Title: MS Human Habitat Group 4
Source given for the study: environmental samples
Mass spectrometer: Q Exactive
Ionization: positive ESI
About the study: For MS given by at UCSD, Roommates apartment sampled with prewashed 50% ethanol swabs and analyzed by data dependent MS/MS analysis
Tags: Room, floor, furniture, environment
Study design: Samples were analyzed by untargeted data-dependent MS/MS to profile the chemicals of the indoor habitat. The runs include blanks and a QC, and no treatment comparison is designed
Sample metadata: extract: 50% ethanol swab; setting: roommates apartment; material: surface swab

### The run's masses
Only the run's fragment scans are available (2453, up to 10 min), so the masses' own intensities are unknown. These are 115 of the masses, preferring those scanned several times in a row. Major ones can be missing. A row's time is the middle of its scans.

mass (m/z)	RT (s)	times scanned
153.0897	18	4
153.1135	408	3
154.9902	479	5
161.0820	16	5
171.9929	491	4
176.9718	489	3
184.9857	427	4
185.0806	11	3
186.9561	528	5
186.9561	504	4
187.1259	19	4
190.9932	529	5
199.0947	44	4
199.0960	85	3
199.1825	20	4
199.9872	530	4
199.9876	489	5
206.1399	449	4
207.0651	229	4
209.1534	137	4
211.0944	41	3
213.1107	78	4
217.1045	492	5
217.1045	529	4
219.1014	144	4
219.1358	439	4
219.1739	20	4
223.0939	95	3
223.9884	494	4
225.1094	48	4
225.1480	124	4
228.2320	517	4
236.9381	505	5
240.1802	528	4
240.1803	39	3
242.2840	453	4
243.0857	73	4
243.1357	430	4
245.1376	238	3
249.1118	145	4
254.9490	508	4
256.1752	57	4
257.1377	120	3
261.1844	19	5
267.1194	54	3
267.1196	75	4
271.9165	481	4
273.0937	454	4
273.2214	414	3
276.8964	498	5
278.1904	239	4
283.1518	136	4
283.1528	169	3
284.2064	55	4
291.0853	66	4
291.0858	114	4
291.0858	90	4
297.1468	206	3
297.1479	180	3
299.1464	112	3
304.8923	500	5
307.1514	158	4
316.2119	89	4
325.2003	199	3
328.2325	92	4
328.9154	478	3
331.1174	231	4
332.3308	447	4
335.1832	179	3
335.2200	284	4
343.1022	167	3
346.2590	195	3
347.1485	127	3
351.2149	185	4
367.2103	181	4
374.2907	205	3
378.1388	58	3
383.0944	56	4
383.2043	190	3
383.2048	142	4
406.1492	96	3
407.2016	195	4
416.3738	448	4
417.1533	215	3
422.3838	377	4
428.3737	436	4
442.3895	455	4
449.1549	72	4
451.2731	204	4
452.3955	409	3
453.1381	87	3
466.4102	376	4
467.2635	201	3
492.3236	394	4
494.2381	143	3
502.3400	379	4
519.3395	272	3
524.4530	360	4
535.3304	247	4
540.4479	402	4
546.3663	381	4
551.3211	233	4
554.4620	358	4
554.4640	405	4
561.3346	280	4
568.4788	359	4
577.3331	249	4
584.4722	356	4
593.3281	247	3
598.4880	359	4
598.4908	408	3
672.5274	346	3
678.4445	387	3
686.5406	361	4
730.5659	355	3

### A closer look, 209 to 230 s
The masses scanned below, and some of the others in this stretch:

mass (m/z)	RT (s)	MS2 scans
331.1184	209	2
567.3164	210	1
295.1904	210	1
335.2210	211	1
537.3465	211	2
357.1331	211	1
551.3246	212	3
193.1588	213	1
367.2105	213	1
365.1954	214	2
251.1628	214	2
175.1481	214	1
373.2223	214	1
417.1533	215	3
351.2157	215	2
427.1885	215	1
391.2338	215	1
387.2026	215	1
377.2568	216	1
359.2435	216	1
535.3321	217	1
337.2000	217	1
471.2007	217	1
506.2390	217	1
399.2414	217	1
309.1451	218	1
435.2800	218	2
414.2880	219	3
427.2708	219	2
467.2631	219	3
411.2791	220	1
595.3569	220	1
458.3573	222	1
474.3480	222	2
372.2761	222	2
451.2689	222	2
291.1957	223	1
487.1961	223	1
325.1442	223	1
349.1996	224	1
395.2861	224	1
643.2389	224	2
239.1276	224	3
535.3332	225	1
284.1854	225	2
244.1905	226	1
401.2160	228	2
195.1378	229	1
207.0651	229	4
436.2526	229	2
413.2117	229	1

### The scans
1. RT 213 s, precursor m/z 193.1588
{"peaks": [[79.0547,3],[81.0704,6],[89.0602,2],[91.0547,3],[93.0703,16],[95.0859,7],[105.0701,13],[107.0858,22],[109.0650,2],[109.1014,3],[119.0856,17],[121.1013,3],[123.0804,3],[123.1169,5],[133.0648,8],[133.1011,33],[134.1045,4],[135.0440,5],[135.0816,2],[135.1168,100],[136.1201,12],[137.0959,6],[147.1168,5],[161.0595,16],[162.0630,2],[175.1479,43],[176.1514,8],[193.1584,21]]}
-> Likely formula C13H20O ([M+H]+, ion C13H21O+). Confidence 0.80.
Peaks: 193.1584 precursor; 175.1479 C13H19+ (H2O lost); 147.1168 C11H15+ (C2H6O lost); 137.0959 C9H13O+ (C4H8 lost); 135.1168 C10H15+ (C3H6O lost); 133.1011 C10H13+ (C3H8O lost); 123.1169 C9H15+ (C4H6O lost); 119.0856 C9H11+ (C4H10O lost); 107.0858 C8H11+ (C5H10O lost); 105.0701 C8H9+ (C5H12O lost); 95.0859 C7H11+ (C6H10O lost); 93.0703 C7H9+ (C6H12O lost); 81.0704 C6H9+ (C7H12O lost)
Possible structures for C13H20O [M+H]+ (probability): Ionone, CC(=O)C=CC1C(C)=CCCC1(C)C, p=4%; 1-(3-methyl-6-prop-1-en-2-ylcyclohex-2-en-1-yl)propan-2-one, C=C(C)C1CCC(C)=CC1CC(C)=O, p=4%; pseudoionone, CC(=O)C=CC=C(C)CCC=C(C)C, p=4%; not listed, p=88%

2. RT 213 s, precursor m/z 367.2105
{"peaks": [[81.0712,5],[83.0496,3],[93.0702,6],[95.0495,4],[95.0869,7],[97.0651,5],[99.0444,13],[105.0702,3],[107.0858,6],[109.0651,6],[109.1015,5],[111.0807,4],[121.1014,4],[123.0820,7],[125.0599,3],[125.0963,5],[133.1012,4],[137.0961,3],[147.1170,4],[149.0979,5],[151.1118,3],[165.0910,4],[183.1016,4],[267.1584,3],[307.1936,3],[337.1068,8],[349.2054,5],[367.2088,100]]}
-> Small ions: 151.1118 C10H15O+, 147.1170 C11H15+, 137.0961 C9H13O+, 133.1012 C10H13+, 125.0599 C7H9O2+, 121.1014 C9H13+, 111.0807 C7H11O+, 109.1015 C8H13+, 109.0651 C7H9O+, 107.0858 C8H11+, 105.0702 C8H9+, 99.0444 C5H7O2+, 97.0651 C6H9O+, 95.0495 C6H7O+, 93.0702 C7H9+, 83.0496 C5H7O+.

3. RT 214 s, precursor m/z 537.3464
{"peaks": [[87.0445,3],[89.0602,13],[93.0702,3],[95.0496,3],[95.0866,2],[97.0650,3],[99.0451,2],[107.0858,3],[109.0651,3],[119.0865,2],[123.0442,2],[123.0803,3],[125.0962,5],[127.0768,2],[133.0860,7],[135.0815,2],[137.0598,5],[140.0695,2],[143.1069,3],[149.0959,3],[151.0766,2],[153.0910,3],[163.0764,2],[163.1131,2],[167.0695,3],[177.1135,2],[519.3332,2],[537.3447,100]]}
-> Small ions: 143.1069 C8H15O2+, 133.0860 C6H13O3+, 123.0442 C7H7O2+, 109.0651 C7H9O+, 107.0858 C8H11+, 97.0650 C6H9O+, 95.0496 C6H7O+, 93.0702 C7H9+, 89.0602 C4H9O2+, 87.0445 C4H7O2+.

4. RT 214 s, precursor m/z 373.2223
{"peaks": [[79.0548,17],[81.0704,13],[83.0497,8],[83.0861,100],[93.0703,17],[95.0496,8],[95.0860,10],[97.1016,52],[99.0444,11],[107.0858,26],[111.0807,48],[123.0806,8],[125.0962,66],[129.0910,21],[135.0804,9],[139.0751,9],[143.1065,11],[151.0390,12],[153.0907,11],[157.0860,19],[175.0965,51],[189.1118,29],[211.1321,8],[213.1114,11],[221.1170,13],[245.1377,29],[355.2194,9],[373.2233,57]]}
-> Tentative composition C19H33O7+. A better scan would help confirm this. Confidence 0.82.
Peaks: 373.2233 precursor; 245.1377 C12H21O5+ (C7H12O2 lost); 213.1114 C11H17O4+ (C8H16O3 lost); 211.1321 C12H19O3+ (C7H14O4 lost); 189.1118 C9H17O4+ (C10H16O3 lost); 175.0965 C8H15O4+ (C11H18O3 lost); 157.0860 C8H13O3+; 153.0907 C9H13O2+; 151.0390 C8H7O3+; 143.1065 C8H15O2+; 139.0751 C8H11O2+; 135.0804 C9H11O+; 129.0910 C7H13O2+; 111.0807 C7H11O+; 107.0858 C8H11+; 99.0444 C5H7O2+; 97.1016 C7H13+; 95.0860 C7H11+; 95.0496 C6H7O+; 93.0703 C7H9+; 83.0861 C6H11+; 83.0497 C5H7O+; 81.0704 C6H9+; 79.0548 C6H7+

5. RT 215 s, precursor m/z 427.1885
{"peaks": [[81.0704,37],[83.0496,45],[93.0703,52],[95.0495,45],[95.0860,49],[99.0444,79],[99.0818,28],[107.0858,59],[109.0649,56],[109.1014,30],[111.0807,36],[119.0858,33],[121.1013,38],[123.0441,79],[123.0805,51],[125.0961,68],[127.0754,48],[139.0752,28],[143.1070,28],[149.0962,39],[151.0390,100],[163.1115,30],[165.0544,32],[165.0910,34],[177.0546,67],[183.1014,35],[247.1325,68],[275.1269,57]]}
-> Tentative formulas, best first: C28H27O4+, score 0.25; C21H32O7P+, score 0.19. Small ions: 149.0962 C10H13O+, 143.1070 C8H15O2+, 127.0754 C7H11O2+, 123.0441 C7H7O2+, 121.1013 C9H13+, 119.0858 C9H11+, 111.0807 C7H11O+, 109.1014 C8H13+, 109.0649 C7H9O+, 107.0858 C8H11+, 99.0444 C5H7O2+, 95.0860 C7H11+, 95.0495 C6H7O+, 93.0703 C7H9+, 83.0496 C5H7O+, 81.0704 C6H9+.

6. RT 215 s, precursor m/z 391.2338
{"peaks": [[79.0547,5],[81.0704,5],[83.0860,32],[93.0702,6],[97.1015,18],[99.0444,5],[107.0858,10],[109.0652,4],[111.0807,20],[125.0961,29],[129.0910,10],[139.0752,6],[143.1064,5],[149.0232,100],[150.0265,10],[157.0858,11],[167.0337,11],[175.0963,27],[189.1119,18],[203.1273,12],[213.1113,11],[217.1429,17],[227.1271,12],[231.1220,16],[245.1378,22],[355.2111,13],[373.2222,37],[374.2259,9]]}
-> Tentative composition C19H35O8+.
Peaks: 373.2222 C19H33O7+ (H2O lost); 355.2111 C19H31O6+ (2 H2O lost); 245.1378 C12H21O5+ (C7H14O3 lost); 231.1220 C11H19O5+ (C8H16O3 lost); 227.1271 C12H19O4+ (C7H16O4 lost); 217.1429 C11H21O4+ (C8H14O4 lost); 213.1113 C11H17O4+ (C8H18O4 lost); 203.1273 C10H19O4+ (C9H16O4 lost); 189.1119 C9H17O4+; 175.0963 C8H15O4+; 167.0337 C8H7O4+; 157.0858 C8H13O3+; 149.0232 C8H5O3+; 143.1064 C8H15O2+; 139.0752 C8H11O2+; 129.0910 C7H13O2+; 111.0807 C7H11O+; 109.0652 C7H9O+; 107.0858 C8H11+; 99.0444 C5H7O2+; 97.1015 C7H13+; 93.0702 C7H9+; 83.0860 C6H11+; 81.0704 C6H9+; 79.0547 C6H7+

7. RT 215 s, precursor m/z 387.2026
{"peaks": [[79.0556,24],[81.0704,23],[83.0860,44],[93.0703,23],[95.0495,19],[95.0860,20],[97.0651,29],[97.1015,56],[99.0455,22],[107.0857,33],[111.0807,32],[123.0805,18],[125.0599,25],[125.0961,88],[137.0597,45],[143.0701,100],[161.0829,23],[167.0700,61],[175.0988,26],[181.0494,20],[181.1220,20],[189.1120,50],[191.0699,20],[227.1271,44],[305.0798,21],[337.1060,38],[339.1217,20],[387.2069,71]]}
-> Tentative formulas, best first: C20H27N4O4+, score 0.26. Small ions: 143.0701 C7H11O3+, 125.0599 C7H9O2+, 111.0807 C7H11O+, 107.0857 C8H11+, 97.1015 C7H13+, 97.0651 C6H9O+, 95.0860 C7H11+, 95.0495 C6H7O+, 93.0703 C7H9+, 83.0860 C6H11+, 81.0704 C6H9+.

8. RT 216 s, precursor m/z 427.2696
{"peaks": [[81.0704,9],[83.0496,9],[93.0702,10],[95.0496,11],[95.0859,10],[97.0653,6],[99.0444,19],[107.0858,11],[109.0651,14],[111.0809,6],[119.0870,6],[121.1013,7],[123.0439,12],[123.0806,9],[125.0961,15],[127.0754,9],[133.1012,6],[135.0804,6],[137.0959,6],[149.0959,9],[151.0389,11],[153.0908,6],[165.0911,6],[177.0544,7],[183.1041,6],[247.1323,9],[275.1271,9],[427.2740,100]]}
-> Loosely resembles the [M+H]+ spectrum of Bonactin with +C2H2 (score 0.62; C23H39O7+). Tentative formulas, best first: C24H35N4O3+, score 0.31; C23H39O7+, score 0.21. Small ions: 137.0959 C9H13O+, 135.0804 C9H11O+, 133.1012 C10H13+, 127.0754 C7H11O2+, 123.0439 C7H7O2+, 121.1013 C9H13+, 111.0809 C7H11O+, 109.0651 C7H9O+, 107.0858 C8H11+, 99.0444 C5H7O2+, 97.0653 C6H9O+, 95.0859 C7H11+, 95.0496 C6H7O+, 93.0702 C7H9+, 83.0496 C5H7O+, 81.0704 C6H9+.

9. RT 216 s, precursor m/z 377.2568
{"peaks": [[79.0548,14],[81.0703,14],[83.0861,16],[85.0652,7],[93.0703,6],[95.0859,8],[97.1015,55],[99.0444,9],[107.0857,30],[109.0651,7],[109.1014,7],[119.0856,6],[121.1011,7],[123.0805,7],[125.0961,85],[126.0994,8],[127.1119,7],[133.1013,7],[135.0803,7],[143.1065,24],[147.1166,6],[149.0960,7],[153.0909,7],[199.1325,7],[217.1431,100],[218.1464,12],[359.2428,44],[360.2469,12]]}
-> Small ions: 149.0960 C10H13O+, 147.1166 C11H15+, 143.1065 C8H15O2+, 135.0803 C9H11O+, 133.1013 C10H13+, 127.1119 C8H15O+, 121.1011 C9H13+, 119.0856 C9H11+, 109.1014 C8H13+, 109.0651 C7H9O+, 107.0857 C8H11+, 99.0444 C5H7O2+, 97.1015 C7H13+, 95.0859 C7H11+, 93.0703 C7H9+, 85.0652 C5H9O+, 83.0861 C6H11+, 81.0703 C6H9+, 79.0548 C6H7+.

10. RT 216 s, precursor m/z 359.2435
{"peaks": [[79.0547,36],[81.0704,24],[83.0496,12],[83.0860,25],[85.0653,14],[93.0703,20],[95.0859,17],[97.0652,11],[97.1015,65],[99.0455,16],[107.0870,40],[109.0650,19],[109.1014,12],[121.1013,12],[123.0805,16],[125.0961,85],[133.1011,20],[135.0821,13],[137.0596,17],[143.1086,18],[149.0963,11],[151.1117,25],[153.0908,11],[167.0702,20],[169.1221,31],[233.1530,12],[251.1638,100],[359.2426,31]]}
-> Tentative formulas, best first: C20H31N4O2+, score 0.13. Small ions: 151.1117 C10H15O+, 149.0963 C10H13O+, 133.1011 C10H13+, 121.1013 C9H13+, 109.1014 C8H13+, 109.0650 C7H9O+, 97.1015 C7H13+, 97.0652 C6H9O+, 95.0859 C7H11+, 93.0703 C7H9+, 85.0653 C5H9O+, 83.0860 C6H11+, 83.0496 C5H7O+, 81.0704 C6H9+, 79.0547 C6H7+.

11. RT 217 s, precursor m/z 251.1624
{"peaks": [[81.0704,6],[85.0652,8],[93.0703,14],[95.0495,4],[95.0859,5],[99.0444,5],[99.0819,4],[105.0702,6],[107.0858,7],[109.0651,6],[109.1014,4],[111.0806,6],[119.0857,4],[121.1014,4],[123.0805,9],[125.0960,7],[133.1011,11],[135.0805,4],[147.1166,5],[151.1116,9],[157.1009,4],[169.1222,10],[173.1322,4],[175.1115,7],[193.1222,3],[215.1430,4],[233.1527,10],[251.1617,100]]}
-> Losses from the precursor: H2O to 233.1527. Small ions: 173.1322 C13H17+, 147.1166 C11H15+, 135.0805 C9H11O+, 133.1011 C10H13+, 119.0857 C9H11+, 111.0806 C7H11O+, 109.1014 C8H13+, 99.0444 C5H7O2+, 95.0859 C7H11+, 85.0652 C5H9O+, 81.0704 C6H9+.

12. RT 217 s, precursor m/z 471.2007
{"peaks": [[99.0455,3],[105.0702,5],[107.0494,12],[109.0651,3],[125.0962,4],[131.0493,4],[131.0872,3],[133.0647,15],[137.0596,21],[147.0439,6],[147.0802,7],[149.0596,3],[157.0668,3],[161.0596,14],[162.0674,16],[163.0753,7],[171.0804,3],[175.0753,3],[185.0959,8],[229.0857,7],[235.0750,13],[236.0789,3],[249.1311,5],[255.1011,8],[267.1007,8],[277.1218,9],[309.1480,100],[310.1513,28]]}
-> Tentative composition C26H31O8+. Confidence 0.75.
Peaks: 309.1480 C20H21O3+ (C6H10O5 lost); 277.1218 C19H17O2+ (C7H14O6 lost); 267.1007 C17H15O3+; 255.1011 C16H15O3+; 235.0750 C16H11O2+; 229.0857 C14H13O3+; 185.0959 C13H13O+; 163.0753 C10H11O2+; 162.0674 C10H10O2+•; 161.0596 C10H9O2+; 147.0802 C10H11O+; 147.0439 C9H7O2+; 137.0596 C8H9O2+; 133.0647 C9H9O+; 107.0494 C7H7O+; 105.0702 C8H9+

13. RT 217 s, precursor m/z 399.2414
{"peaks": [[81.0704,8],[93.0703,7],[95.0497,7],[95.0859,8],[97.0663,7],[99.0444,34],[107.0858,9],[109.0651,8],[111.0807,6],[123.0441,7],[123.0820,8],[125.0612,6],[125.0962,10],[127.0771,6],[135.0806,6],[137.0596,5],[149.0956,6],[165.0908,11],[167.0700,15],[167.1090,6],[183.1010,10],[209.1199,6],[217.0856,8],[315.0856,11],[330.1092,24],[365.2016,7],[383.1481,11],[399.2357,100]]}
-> Small ions: 135.0806 C9H11O+, 123.0441 C7H7O2+, 111.0807 C7H11O+, 109.0651 C7H9O+, 107.0858 C8H11+, 99.0444 C5H7O2+, 95.0859 C7H11+, 95.0497 C6H7O+, 93.0703 C7H9+, 81.0704 C6H9+.

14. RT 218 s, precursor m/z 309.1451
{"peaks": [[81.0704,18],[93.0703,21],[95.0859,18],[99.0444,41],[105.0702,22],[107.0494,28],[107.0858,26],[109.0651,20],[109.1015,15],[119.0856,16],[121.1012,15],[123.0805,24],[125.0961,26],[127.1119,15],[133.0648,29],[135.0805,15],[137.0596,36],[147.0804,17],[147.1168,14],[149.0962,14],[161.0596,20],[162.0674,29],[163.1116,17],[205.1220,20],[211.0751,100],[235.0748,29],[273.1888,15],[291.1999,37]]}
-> Small ions: 163.1116 C11H15O+, 149.0962 C10H13O+, 147.1168 C11H15+, 135.0805 C9H11O+, 127.1119 C8H15O+, 121.1012 C9H13+, 119.0856 C9H11+, 109.1015 C8H13+, 109.0651 C7H9O+, 107.0858 C8H11+, 107.0494 C7H7O+, 105.0702 C8H9+, 99.0444 C5H7O2+, 95.0859 C7H11+, 93.0703 C7H9+, 81.0704 C6H9+.

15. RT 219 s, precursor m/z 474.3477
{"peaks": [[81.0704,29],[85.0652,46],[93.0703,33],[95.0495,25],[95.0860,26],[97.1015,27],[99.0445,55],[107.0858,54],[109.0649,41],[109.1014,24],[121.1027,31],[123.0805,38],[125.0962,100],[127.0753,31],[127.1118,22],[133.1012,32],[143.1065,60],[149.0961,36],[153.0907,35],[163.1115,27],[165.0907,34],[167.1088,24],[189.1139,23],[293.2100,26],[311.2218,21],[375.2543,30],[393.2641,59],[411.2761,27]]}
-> Small ions: 149.0961 C10H13O+, 143.1065 C8H15O2+, 133.1012 C10H13+, 127.1118 C8H15O+, 127.0753 C7H11O2+, 109.1014 C8H13+, 109.0649 C7H9O+, 107.0858 C8H11+, 99.0445 C5H7O2+, 97.1015 C7H13+, 95.0860 C7H11+, 95.0495 C6H7O+, 93.0703 C7H9+, 85.0652 C5H9O+, 81.0704 C6H9+.

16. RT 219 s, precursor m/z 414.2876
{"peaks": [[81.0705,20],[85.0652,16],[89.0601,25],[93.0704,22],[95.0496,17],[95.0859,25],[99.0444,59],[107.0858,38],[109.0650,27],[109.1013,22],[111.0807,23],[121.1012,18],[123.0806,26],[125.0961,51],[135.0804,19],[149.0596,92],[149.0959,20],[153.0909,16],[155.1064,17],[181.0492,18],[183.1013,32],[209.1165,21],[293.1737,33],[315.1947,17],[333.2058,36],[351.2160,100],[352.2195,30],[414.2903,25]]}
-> Small ions: 135.0804 C9H11O+, 121.1012 C9H13+, 111.0807 C7H11O+, 109.1013 C8H13+, 109.0650 C7H9O+, 107.0858 C8H11+, 99.0444 C5H7O2+, 95.0859 C7H11+, 95.0496 C6H7O+, 93.0704 C7H9+, 89.0601 C4H9O2+, 85.0652 C5H9O+, 81.0705 C6H9+.

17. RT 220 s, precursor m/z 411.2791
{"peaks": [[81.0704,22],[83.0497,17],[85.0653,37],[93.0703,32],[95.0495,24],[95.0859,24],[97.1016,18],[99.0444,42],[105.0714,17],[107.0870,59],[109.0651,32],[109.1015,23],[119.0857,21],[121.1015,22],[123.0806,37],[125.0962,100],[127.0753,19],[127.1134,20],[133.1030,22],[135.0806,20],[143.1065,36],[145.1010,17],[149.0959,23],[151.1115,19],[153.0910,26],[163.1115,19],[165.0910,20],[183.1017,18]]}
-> Small ions: 145.1010 C11H13+, 143.1065 C8H15O2+, 135.0806 C9H11O+, 127.0753 C7H11O2+, 121.1015 C9H13+, 119.0857 C9H11+, 109.1015 C8H13+, 109.0651 C7H9O+, 99.0444 C5H7O2+, 97.1016 C7H13+, 95.0859 C7H11+, 95.0495 C6H7O+, 93.0703 C7H9+, 85.0653 C5H9O+, 83.0497 C5H7O+, 81.0704 C6H9+.

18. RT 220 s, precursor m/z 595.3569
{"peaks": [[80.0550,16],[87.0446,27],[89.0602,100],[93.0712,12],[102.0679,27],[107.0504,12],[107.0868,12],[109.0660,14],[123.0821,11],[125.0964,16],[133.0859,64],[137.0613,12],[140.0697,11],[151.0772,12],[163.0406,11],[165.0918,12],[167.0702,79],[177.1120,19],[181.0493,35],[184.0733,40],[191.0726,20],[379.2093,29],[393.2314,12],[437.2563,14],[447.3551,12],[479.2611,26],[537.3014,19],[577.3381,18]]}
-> Small ions: 165.0918 C10H13O2+, 133.0859 C6H13O3+, 89.0602 C4H9O2+, 87.0446 C4H7O2+.

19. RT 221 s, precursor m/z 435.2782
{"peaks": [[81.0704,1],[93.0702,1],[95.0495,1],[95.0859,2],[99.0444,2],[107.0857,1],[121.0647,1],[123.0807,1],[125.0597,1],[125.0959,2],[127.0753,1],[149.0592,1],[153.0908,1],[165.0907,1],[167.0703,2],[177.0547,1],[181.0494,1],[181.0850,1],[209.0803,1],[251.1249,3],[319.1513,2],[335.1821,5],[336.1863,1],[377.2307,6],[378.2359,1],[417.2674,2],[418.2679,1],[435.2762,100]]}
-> Losses from the precursor: H2O to 417.2674. Small ions: 127.0753 C7H11O2+, 125.0597 C7H9O2+, 121.0647 C8H9O+, 107.0857 C8H11+, 99.0444 C5H7O2+, 95.0859 C7H11+, 95.0495 C6H7O+, 93.0702 C7H9+, 81.0704 C6H9+.

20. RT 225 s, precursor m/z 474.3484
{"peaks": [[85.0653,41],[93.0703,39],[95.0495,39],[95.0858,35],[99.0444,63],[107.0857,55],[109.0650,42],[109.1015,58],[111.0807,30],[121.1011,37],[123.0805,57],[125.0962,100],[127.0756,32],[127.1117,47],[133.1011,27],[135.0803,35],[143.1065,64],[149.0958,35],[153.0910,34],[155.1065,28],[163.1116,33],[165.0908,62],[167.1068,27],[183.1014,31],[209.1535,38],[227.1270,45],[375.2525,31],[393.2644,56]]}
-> Small ions: 163.1116 C11H15O+, 155.1065 C9H15O2+, 143.1065 C8H15O2+, 135.0803 C9H11O+, 133.1011 C10H13+, 127.1117 C8H15O+, 127.0756 C7H11O2+, 121.1011 C9H13+, 111.0807 C7H11O+, 109.1015 C8H13+, 109.0650 C7H9O+, 107.0857 C8H11+, 99.0444 C5H7O2+, 95.0858 C7H11+, 95.0495 C6H7O+, 93.0703 C7H9+, 85.0653 C5H9O+.

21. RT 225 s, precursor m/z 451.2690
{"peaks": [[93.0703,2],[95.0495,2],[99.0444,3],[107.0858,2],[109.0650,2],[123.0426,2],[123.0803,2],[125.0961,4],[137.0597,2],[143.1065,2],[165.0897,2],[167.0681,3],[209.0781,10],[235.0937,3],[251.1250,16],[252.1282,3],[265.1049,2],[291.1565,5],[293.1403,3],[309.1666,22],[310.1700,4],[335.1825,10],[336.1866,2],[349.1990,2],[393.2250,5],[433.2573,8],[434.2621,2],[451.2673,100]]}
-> Small ions: 109.0650 C7H9O+, 107.0858 C8H11+, 99.0444 C5H7O2+, 95.0495 C6H7O+, 93.0703 C7H9+.

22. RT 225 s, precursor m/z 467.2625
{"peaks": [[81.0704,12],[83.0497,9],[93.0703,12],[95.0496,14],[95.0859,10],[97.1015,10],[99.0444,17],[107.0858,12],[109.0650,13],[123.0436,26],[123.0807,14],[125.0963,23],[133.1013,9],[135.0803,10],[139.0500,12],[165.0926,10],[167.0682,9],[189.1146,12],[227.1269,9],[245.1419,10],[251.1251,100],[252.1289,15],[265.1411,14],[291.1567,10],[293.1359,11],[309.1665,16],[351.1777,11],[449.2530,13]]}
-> Losses from the precursor: H2O to 449.2530. Small ions: 139.0500 C6H7N2O2+, 135.0803 C9H11O+, 133.1013 C10H13+, 109.0650 C7H9O+, 107.0858 C8H11+, 99.0444 C5H7O2+, 97.1015 C7H13+, 95.0859 C7H11+, 95.0496 C6H7O+, 93.0703 C7H9+, 83.0497 C5H7O+, 81.0704 C6H9+.

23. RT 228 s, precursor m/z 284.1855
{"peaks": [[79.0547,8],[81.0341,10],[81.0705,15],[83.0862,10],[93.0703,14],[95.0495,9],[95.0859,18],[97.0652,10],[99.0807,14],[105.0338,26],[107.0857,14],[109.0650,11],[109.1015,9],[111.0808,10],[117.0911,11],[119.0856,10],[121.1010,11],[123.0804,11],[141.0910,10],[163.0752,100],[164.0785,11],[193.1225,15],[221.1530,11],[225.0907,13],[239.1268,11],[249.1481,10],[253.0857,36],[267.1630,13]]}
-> Likely formula C15H22O4 ([M+NH4]+, ion C15H26NO4+). Confidence 0.80.
Peaks: 249.1481 C15H21O3+ (H2O + NH3 lost); 221.1530 C14H21O2+ (CH5NO2 lost); 193.1225 C12H17O2+ (C3H9NO2 lost); 141.0910 C8H13O2+ (C7H13NO2 lost); 121.1010 C9H13+ (C6H13NO4 lost); 119.0856 C9H11+ (C6H15NO4 lost); 117.0911 C6H13O2+ (C9H13NO2 lost); 111.0808 C7H11O+ (C8H15NO3 lost); 109.1015 C8H13+ (C7H13NO4 lost); 109.0650 C7H9O+ (C8H17NO3 lost); 107.0857 C8H11+ (C7H15NO4 lost); 105.0338 C7H5O+; 99.0807 C6H11O+ (C9H15NO3 lost); 97.0652 C6H9O+ (C9H17NO3 lost); 95.0859 C7H11+ (C8H15NO4 lost); 95.0495 C6H7O+ (C9H19NO3 lost); 93.0703 C7H9+ (C8H17NO4 lost); 83.0862 C6H11+; 81.0705 C6H9+; 81.0341 C5H5O+; 79.0547 C6H7+

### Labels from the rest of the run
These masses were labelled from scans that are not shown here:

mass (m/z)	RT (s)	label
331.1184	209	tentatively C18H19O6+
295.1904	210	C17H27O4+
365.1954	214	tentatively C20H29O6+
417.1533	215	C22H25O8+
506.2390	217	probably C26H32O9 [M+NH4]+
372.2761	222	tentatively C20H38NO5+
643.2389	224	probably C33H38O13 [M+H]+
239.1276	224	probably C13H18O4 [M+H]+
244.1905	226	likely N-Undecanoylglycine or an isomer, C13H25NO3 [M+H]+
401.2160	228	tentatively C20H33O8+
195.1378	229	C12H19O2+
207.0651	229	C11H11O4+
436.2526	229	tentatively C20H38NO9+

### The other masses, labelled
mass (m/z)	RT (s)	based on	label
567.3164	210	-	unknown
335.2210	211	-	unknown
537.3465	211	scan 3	unknown
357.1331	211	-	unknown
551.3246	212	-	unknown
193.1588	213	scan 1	probably C13H20O [M+H]+
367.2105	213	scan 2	unknown
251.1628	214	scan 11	unknown
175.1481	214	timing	probably [M+H-H2O]+ of the molecule that gives 193.1588 (C13H20O)
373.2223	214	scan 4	tentatively C19H33O7+
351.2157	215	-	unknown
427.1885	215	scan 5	unknown
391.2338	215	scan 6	tentatively C19H35O8+
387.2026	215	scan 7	unknown
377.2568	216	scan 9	unknown
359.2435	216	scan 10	unknown
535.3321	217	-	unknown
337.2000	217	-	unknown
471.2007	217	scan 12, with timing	probably [M+H-H2O]+ of the molecule that gives 506.2390 (C26H32O9)
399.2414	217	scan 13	unknown
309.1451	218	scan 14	unknown
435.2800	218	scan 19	unknown
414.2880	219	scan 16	unknown
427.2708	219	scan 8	unknown
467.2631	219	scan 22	unknown
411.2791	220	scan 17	unknown
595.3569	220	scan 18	unknown
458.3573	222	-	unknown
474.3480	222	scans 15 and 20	unknown
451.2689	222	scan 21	unknown
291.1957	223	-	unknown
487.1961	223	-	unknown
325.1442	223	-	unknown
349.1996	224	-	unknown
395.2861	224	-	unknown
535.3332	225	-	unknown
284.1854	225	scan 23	probably C15H22O4 [M+NH4]+
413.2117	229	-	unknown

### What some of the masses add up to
- At 213 s, 2 masses probably come from one molecule, C13H20O: 193.1588 [M+H]+ and 175.1481 [M+H-H2O]+.
- At 217 s, 2 masses probably come from one molecule, C26H32O9: 506.2390 [M+NH4]+ and 471.2007 [M+H-H2O]+.